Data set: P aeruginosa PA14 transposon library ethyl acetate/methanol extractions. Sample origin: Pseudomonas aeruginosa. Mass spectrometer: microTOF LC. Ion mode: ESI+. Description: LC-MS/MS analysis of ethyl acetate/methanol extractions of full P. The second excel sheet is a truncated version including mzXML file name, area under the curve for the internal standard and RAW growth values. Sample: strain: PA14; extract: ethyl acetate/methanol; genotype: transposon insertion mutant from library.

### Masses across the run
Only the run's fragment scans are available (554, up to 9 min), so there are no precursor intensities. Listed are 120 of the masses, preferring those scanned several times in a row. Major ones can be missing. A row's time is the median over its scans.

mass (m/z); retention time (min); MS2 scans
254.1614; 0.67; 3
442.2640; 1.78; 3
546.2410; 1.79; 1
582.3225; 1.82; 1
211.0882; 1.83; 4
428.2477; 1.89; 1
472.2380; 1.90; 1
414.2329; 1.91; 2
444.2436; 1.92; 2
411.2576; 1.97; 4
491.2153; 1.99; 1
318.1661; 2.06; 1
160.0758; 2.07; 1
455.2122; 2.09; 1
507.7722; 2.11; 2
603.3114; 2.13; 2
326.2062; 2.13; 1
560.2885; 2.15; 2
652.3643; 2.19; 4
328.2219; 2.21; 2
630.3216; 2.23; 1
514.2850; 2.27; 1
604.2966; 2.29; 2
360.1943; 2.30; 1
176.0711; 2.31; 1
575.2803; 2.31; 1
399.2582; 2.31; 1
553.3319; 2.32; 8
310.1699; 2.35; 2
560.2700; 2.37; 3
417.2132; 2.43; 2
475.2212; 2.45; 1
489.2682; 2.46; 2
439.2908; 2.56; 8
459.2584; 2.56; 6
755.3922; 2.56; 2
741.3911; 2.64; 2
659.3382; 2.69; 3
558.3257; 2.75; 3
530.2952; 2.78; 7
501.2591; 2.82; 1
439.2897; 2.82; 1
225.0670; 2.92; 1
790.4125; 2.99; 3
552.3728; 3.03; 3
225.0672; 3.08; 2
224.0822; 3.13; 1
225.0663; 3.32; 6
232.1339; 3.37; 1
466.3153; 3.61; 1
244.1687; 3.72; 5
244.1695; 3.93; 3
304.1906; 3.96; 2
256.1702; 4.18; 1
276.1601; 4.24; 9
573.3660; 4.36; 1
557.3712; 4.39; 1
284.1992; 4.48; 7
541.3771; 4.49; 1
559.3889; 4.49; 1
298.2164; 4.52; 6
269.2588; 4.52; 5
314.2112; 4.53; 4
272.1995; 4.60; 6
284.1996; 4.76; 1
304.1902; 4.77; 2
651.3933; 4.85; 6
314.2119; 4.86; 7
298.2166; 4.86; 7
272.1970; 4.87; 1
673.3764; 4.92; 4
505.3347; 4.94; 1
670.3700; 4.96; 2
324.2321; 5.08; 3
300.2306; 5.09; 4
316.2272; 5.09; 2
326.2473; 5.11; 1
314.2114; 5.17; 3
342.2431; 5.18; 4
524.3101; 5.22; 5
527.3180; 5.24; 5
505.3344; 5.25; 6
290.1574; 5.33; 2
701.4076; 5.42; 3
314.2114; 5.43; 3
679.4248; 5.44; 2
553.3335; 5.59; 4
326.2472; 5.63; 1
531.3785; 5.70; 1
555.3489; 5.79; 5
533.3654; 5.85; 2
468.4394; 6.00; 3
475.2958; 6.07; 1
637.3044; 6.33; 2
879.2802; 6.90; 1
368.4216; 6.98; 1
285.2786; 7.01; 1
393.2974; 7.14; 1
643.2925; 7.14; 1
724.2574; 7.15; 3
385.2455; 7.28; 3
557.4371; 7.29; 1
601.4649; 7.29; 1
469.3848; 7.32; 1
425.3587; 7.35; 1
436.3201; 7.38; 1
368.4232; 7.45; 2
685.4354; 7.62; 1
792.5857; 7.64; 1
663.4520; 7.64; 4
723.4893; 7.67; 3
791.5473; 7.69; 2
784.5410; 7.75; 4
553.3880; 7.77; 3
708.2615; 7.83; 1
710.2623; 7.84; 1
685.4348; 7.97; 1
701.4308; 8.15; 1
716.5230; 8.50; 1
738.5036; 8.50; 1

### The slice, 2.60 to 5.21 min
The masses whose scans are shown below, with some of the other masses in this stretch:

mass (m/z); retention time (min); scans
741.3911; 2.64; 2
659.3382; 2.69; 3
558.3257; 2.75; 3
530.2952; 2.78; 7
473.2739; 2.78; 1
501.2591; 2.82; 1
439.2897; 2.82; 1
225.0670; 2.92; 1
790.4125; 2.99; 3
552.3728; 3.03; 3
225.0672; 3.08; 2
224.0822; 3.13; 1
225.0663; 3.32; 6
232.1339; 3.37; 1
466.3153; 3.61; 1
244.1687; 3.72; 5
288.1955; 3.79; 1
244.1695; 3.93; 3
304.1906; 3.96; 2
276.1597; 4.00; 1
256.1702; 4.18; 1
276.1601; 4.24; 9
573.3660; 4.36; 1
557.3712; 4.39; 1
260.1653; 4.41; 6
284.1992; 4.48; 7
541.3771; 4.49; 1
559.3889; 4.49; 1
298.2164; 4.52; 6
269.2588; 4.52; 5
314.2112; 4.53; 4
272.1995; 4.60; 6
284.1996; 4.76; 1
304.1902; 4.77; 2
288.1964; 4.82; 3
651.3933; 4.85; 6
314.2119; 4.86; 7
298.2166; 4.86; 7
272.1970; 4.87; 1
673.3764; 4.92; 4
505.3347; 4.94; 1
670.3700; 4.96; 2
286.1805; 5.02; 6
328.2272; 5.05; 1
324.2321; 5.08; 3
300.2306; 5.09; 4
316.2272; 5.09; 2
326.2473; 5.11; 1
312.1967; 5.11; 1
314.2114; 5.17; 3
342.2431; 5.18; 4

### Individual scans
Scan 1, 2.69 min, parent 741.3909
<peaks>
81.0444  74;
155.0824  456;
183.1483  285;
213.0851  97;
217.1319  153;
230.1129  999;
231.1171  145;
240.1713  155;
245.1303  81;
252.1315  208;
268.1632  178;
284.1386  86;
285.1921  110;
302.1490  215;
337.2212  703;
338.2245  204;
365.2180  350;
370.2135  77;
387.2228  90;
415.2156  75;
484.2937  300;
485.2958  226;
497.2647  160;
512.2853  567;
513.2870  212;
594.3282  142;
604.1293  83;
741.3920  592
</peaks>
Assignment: [M+H]+ of C36H52N8O9; a weak lead is CCC(C)C(NC(=O)C1CCCN1C(=O)CNC(=O)C1CCCN1C(=O)C(N)Cc1ccccc1)C(=O)N1CCCC1C(=O)NC(CC(N)=O)C(=O)O or something close to it.
Peaks:
- 81.0444 C4H5N2+
- 155.0824 C7H11N2O2+
- 183.1483 C10H19N2O+
- 240.1713 C12H22N3O2+
- 285.1921 C13H25N4O3+
- 741.3920 C36H53N8O9+ precursor

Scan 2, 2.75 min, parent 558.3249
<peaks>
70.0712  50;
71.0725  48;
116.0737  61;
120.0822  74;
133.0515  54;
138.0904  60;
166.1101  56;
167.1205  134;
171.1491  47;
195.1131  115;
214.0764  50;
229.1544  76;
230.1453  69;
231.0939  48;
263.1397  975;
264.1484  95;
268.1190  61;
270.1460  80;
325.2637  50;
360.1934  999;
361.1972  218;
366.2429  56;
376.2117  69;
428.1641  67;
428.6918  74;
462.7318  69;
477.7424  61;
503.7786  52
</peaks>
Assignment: Likely formula C29H43N5O6 ([M+H]+, ion C29H44N5O6+). This scan alone may not settle the call.
Peaks:
- 120.0822 C8H10N+
- 133.0515 C6H5N4+
- 138.0904 C8H12NO+
- 171.1491 C9H19N2O+
- 195.1131 C10H15N2O2+
- 229.1544 C11H21N2O3+
- 231.0939 C16H11N2+
- 263.1397 C14H19N2O3+
- 325.2637 C22H33N2+
- 360.1934 C19H26N3O4+
- 376.2117 C21H30NO5+

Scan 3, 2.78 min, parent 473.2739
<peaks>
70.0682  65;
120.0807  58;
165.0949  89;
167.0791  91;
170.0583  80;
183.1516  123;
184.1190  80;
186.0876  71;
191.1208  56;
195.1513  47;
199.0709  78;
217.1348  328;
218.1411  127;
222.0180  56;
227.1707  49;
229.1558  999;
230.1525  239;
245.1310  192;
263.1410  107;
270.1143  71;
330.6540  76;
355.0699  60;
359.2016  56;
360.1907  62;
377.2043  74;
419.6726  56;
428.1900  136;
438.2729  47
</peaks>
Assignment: Likely formula C25H36N4O5 ([M+H]+, ion C25H37N4O5+). Likely class: Polypeptides. This scan alone may not settle the call.
Peaks:
- 120.0807 C8H10N+
- 186.0876 C7H12N3O3+
- 195.1513 C11H19N2O+
- 199.0709 C8H11N2O4+
- 217.1348 C13H17N2O+
- 229.1558 C11H21N2O3+
- 270.1143 C16H16NO3+
- 360.1907 C19H26N3O4+
- 377.2043 C20H29N2O5+ (C5H8N2 lost)
Structure candidates for C25H36N4O5 [M+H]+, most likely first:
- CCC(C)C(NC(=O)C1CCCN1C(=O)C(Cc1ccccc1)NC(=O)C1CCCN1)C(=O)O (in silico) (15%)
- CC(C)CC(NC(=O)C1CCCN1C(=O)C(Cc1ccccc1)NC(=O)C1CCCN1)C(=O)O (in silico) (3%)
- something else (82%)

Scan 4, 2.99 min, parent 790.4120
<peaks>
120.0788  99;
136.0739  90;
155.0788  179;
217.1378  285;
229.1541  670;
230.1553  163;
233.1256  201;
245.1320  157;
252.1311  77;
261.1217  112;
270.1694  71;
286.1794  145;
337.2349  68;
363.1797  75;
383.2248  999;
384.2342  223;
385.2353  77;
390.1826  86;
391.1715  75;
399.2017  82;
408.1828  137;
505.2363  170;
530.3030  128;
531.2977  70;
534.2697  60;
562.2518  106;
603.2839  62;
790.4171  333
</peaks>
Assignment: Likely formula C41H55N7O9 ([M+H]+, ion C41H56N7O9+).
Peaks:
- 229.1541 C11H21N2O3+
- 245.1320 C19H17+
- 252.1311 C7H18N5O5+
- 790.4171 C41H56N7O9+ precursor
Structure candidates for C41H55N7O9 [M+H]+, most likely first:
- CCC(C)C(NC(=O)C1CCCN1C(=O)CNC(=O)C1CCCN1C(=O)C(Cc1ccccc1)NC(=O)C1CCCN1C(=O)C(N)Cc1ccc(O)cc1)C(=O)O (38%)
- CCC(C)C(NC(=O)C1CCCN1C(=O)C(Cc1ccccc1)NC(=O)C1CCCN1C(=O)CNC(=O)C1CCCN1C(=O)C(N)Cc1ccc(O)cc1)C(=O)O (13%)
- something else (49%)

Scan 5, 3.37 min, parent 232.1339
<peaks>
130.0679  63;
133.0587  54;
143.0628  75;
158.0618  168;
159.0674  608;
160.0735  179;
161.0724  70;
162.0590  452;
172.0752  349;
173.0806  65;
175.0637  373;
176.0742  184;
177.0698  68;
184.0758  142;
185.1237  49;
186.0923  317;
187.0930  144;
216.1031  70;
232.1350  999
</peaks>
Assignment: Likely formula C14H17NO2 ([M+H]+, ion C14H18NO2+). Likely class: Quinolines and derivatives.
Peaks:
- 158.0618 C10H8NO+ (C4H10O lost)
- 172.0752 C11H10NO+ (C3H8O lost)
- 184.0758 C12H10NO+
- 186.0923 C12H12NO+ (C2H6O lost)
- 216.1031 C13H14NO2+ (CH4 lost)
- 232.1350 C14H18NO2+ precursor

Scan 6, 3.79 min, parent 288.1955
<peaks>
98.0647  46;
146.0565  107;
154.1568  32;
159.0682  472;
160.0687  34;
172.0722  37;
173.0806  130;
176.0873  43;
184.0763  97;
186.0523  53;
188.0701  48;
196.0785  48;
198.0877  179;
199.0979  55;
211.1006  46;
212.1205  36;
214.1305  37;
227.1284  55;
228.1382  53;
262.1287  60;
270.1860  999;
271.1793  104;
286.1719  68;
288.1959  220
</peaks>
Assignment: Tentative composition C18H26NO2+. This scan alone may not settle the call.
Peaks:
- 188.0701 C11H10NO2+
- 228.1382 C15H18NO+ (C3H8O lost)
- 270.1860 C18H24NO+ (H2O lost)
- 288.1959 C18H26NO2+ precursor

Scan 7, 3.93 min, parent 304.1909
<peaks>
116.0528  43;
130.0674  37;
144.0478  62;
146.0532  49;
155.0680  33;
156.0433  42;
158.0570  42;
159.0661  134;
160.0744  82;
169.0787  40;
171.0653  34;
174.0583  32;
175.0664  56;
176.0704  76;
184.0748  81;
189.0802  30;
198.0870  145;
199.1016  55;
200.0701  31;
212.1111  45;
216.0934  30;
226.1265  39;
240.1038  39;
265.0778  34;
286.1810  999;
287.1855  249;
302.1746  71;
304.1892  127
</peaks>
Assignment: Tentative composition C18H26NO3+.
Peaks:
- 156.0433 C10H6NO+
- 160.0744 C10H10NO+
- 176.0704 C10H10NO2+
- 286.1810 C18H24NO2+ (H2O lost)
- 304.1892 C18H26NO3+ precursor

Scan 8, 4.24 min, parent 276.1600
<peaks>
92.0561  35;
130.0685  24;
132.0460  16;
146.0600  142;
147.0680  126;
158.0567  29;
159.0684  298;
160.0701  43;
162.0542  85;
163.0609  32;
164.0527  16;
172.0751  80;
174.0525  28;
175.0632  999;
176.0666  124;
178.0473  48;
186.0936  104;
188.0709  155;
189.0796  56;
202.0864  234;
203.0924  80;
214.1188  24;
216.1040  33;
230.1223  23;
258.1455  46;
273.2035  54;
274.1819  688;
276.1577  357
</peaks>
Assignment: Likely formula C16H21NO3 ([M+H]+, ion C16H22NO3+). Likely class: Quinolines and derivatives.
Peaks:
- 146.0600 C9H8NO+
- 162.0542 C9H8NO2+
- 172.0751 C11H10NO+
- 188.0709 C11H10NO2+ (C5H12O lost)
- 202.0864 C12H12NO2+ (C4H10O lost)
- 276.1577 C16H22NO3+ precursor
Structure candidates, most likely first:
- 2-heptyl-1,3-dihydroxyquinolin-4-one, CCCCCCCc1c(O)c(=O)c2ccccc2n1O as [M+H]+ (14%)
- 1-hydroxy-2-(7-hydroxyheptyl)quinolin-1-ium-4-ol, OCCCCCCCc1cc(O)c2ccccc2[n+]1O as [M+H]+ (11%)
- 3-hydroxy-2-(7-hydroxyheptyl)-1H-quinolin-4-one, OCCCCCCCc1nc2ccccc2c(O)c1O as [M+H]+ (in silico) (11%)
- something else (64%)

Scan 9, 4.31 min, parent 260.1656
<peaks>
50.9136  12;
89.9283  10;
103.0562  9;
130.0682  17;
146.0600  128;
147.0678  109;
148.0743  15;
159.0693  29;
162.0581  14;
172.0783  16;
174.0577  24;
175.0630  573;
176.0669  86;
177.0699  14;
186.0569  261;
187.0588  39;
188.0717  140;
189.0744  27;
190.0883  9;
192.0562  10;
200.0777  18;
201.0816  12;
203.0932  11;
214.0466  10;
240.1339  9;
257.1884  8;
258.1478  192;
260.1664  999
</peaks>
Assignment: Likely formula C16H21NO2 ([M+H]+, ion C16H22NO2+).
Peaks:
- 146.0600 C9H8NO+
- 188.0717 C11H10NO2+ (C5H12 lost)
- 260.1664 C16H22NO2+ precursor
Structure candidates for C16H21NO2 [M+H]+, most likely first:
- 2-heptyl-3-hydroxy-4(1H)-Quinolone, CCCCCCCc1nc2ccccc2c(O)c1O (38%)
- something else (62%)

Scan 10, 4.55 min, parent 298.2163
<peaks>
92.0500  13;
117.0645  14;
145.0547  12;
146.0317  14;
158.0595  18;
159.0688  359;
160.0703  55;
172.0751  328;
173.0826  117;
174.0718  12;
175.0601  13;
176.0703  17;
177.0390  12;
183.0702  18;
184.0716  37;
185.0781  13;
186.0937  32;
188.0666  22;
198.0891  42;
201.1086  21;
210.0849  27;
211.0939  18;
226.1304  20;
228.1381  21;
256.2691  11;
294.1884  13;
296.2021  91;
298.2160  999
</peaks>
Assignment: [M+H]+ of C20H27NO; a weak lead is CCCCCCCCC=CCc1cc(=O)c2ccccc2[nH]1 or something close to it. Likely class: Quinolines and derivatives.
Peaks:
- 158.0595 C10H8NO+
- 172.0751 C11H10NO+
- 198.0891 C13H12NO+
- 228.1381 C15H18NO+ (C5H10 lost)
- 298.2160 C20H28NO+ precursor

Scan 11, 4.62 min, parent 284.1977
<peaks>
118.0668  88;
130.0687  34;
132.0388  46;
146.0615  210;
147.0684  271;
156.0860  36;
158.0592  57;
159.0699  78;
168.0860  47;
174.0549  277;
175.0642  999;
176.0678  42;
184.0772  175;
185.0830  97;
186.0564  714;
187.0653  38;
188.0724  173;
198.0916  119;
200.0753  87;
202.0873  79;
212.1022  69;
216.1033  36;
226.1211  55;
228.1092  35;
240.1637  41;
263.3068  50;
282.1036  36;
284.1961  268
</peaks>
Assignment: Reads as calcium adduct ion (CaC13H30N3O+).

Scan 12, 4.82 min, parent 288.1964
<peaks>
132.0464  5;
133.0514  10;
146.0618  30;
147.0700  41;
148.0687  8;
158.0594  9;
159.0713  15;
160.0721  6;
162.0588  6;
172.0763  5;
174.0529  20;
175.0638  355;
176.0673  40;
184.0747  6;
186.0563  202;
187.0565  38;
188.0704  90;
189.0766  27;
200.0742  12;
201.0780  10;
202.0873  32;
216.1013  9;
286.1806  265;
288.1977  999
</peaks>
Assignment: Composition C18H26NO2+; not identified further.

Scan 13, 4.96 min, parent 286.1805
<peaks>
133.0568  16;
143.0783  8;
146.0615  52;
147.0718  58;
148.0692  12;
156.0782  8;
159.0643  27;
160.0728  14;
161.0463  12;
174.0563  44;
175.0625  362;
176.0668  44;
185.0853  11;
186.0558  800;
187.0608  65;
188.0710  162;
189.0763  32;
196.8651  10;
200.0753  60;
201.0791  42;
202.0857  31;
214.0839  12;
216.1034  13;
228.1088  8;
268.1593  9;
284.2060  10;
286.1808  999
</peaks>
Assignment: Reads as calcium adduct ion (CaC15H29NNa+).

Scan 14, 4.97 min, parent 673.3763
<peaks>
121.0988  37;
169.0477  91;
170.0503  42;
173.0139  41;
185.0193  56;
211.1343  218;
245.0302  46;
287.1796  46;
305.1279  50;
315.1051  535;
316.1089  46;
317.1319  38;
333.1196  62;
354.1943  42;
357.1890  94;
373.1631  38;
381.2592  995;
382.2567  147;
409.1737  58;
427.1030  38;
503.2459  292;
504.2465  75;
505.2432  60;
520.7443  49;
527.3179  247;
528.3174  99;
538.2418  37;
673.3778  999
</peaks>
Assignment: [M+Na]+ of C32H58O13; a weak lead is Rha-Rha-C10-C10, CCCCCCCC(CC(=O)O)OC(=O)CC(CCCCCCC)OC1OC(C)C(O)C(O)C1OC1OC(C)C(O)C(O)C1O or something close to it.
Peaks:
- 211.1343 C12H19O3+
- 245.0302 C9H9O8+
- 333.1196 C14H21O9+
- 409.1737 C17H29O11+
- 527.3179 C26H48NaO9+
- 673.3778 C32H58NaO13+ precursor

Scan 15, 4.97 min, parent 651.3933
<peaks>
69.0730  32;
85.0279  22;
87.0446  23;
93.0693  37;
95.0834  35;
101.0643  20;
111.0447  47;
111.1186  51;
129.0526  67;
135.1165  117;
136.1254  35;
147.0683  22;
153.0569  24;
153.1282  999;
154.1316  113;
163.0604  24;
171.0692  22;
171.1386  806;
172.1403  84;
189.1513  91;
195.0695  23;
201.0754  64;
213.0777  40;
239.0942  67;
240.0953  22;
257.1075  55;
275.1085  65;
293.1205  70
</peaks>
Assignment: Elutes with scan 14, and the two masses fit one molecule, C32H58O13, as [M+Na]+ there and [M+H]+ here. [M+H]+ of C32H58O13; a weak lead is Rha-Rha-C10-C10, CCCCCCCC(CC(=O)O)OC(=O)CC(CCCCCCC)OC1OC(C)C(O)C(O)C1OC1OC(C)C(O)C(O)C1O or something close to it. Likely class: Fatty Acyls.
Peaks:
- 111.0447 C6H7O2+
- 111.1186 C8H15+
- 135.1165 C10H15+
- 153.1282 C10H17O+
- 171.1386 C10H19O2+
- 201.0754 C9H13O5+
- 213.0777 C10H13O5+
- 239.0942 C12H15O5+
- 275.1085 C19H15O2+

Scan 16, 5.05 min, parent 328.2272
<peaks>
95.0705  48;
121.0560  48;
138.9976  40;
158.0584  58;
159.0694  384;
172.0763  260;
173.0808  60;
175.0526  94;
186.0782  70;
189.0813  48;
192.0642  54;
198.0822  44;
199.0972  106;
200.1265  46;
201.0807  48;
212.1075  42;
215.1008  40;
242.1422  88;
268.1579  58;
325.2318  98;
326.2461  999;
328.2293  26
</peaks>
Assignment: Likely formula C21H29NO2 ([M+H]+, ion C21H30NO2+). Some main peaks are unassigned, so the spectrum may be mixed.

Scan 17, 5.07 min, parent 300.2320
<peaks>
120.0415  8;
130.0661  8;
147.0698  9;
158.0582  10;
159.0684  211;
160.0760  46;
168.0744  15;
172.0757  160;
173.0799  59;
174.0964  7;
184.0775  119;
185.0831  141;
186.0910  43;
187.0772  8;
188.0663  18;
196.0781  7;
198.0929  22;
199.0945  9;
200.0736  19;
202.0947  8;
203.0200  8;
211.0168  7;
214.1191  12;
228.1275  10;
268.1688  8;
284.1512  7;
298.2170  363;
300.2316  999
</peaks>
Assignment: Composition C20H30NO+; not identified further.

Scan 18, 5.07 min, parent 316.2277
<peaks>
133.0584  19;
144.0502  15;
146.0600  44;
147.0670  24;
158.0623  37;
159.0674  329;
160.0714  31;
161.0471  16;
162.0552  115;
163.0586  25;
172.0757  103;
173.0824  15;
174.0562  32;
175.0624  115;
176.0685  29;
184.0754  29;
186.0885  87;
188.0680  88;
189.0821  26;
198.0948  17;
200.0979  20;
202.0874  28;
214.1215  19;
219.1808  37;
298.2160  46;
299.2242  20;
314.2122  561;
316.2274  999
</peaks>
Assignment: Likely formula C20H29NO2 ([M+H]+, ion C20H30NO2+).

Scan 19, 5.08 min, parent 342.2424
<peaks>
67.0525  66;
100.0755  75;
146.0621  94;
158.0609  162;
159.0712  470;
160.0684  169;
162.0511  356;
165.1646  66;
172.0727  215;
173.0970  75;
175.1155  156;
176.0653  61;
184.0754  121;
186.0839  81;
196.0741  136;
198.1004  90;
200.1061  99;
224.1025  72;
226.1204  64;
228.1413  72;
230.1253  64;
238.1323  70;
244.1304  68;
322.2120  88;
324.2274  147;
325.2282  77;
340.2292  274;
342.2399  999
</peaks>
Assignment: Tentative composition C22H32NO2+.

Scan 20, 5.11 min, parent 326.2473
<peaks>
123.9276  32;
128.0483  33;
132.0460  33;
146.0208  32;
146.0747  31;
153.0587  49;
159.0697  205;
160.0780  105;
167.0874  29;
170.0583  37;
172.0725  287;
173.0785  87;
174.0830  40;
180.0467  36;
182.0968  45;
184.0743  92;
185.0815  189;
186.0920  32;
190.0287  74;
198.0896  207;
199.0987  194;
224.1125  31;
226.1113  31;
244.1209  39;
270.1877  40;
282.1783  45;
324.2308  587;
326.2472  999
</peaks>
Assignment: Likely formula C22H31NO ([M+H]+, ion C22H32NO+).

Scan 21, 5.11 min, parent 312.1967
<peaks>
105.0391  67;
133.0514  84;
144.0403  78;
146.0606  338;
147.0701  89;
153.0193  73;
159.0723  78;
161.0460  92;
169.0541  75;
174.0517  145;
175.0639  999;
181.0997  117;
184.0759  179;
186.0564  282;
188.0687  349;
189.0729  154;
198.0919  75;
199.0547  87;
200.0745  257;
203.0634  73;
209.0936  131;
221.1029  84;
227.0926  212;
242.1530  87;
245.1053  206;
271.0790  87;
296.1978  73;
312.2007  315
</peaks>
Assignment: Tentative composition C20H26NO2+.
Peaks:
- 146.0606 C9H8NO+
- 181.0997 C14H13+
- 184.0759 C12H10NO+
- 186.0564 C11H8NO2+
- 188.0687 C11H10NO2+
- 198.0919 C13H12NO+
- 209.0936 C15H13O+
- 242.1530 C16H20NO+ (C4H6O lost)

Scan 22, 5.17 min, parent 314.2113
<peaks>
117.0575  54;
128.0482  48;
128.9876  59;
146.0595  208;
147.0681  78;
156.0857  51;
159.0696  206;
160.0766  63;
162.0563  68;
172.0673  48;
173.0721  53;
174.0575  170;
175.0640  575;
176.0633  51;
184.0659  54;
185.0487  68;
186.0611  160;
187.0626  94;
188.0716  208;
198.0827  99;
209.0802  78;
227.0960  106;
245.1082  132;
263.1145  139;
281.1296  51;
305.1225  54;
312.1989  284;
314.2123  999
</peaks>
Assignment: Tentative composition C20H28NO2+. Likely class: Quinolines and derivatives.
Peaks:
- 128.0482 C9H6N+
- 146.0595 C9H8NO+
- 160.0766 C10H10NO+
- 162.0563 C9H8NO2+
- 188.0716 C11H10NO2+
- 314.2123 C20H28NO2+ precursor
Structure candidates for C20H27NO2 [M+H]+, most likely first:
- 1-hydroxy-2-[(Z)-undec-4-enyl]quinolin-4-one, CCCCCCC=CCCCc1cc(=O)c2ccccc2n1O (19%)
- 2-((Z)-undec-4'-enyl)-4-hydroxyquinoline N-oxide, CCCCCCC=CCCCc1cc(O)c2ccccc2[n+]1[O-] (4%)
- something else (77%)

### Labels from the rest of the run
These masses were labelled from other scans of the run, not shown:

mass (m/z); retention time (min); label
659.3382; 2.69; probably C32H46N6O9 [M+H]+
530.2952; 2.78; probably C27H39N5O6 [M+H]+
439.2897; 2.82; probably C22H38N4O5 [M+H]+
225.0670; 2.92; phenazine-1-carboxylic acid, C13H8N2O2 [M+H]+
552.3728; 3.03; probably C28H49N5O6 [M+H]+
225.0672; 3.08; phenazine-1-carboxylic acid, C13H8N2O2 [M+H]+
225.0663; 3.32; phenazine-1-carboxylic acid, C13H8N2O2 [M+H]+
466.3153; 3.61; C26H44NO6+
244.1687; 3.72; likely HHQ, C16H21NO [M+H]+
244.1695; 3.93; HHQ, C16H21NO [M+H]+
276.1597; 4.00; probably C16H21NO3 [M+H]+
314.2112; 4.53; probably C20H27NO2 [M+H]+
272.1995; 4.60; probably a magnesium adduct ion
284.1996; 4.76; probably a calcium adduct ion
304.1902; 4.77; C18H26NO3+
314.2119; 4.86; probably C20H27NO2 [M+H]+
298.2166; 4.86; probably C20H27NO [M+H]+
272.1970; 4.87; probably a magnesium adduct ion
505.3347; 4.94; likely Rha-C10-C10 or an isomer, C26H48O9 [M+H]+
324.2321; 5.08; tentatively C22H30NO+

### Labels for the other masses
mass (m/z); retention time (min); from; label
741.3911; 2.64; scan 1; tentatively CCC(C)C(NC(=O)C1CCCN1C(=O)CNC(=O)C1CCCN1C(=O)C(N)Cc1ccccc1)C(=O)N1CCCC1C(=O)NC(CC(N)=O)C(=O)O or an isomer, C36H52N8O9 [M+H]+
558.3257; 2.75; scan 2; probably C29H43N5O6 [M+H]+
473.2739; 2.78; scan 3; probably C25H36N4O5 [M+H]+
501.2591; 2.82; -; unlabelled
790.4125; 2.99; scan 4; probably C41H55N7O9 [M+H]+
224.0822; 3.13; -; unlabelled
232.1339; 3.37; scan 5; probably C14H17NO2 [M+H]+
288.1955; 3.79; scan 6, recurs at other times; tentatively C18H26NO2+ (perhaps background, or a peak's tail)
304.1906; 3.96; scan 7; tentatively C18H26NO3+
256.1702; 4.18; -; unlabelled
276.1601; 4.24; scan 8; probably C16H21NO3 [M+H]+
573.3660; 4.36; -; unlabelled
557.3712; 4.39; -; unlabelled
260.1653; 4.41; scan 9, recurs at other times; probably C16H21NO2 [M+H]+ (perhaps background, or a peak's tail)
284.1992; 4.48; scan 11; probably a calcium adduct ion
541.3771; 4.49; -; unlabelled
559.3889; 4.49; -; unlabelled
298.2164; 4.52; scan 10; tentatively CCCCCCCCC=CCc1cc(=O)c2ccccc2[nH]1 or an isomer, C20H27NO [M+H]+
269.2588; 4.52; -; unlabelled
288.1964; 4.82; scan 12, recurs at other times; probably C18H26NO2+ (perhaps background, or a peak's tail)
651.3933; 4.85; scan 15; tentatively Rha-Rha-C10-C10 or an isomer, C32H58O13 [M+H]+
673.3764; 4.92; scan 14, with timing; probably [M+Na]+ of the molecule that gives 651.3933 (tentatively Rha-Rha-C10-C10 or an isomer)
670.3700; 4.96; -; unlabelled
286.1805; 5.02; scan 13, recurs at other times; probably a calcium adduct ion (perhaps background, or a peak's tail)
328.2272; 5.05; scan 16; probably C21H29NO2 [M+H]+ (the spectrum may be mixed)
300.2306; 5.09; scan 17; probably C20H30NO+
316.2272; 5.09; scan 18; probably C20H29NO2 [M+H]+
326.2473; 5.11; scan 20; probably C22H31NO [M+H]+
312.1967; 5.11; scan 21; tentatively C20H26NO2+
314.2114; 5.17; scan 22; tentatively C20H28NO2+
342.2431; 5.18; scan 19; tentatively C22H32NO2+

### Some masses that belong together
- At 4.85 min, 2 masses probably come from one molecule, tentatively Rha-Rha-C10-C10 or an isomer (C32H58O13): 651.3933 [M+H]+ and 673.3764 [M+Na]+.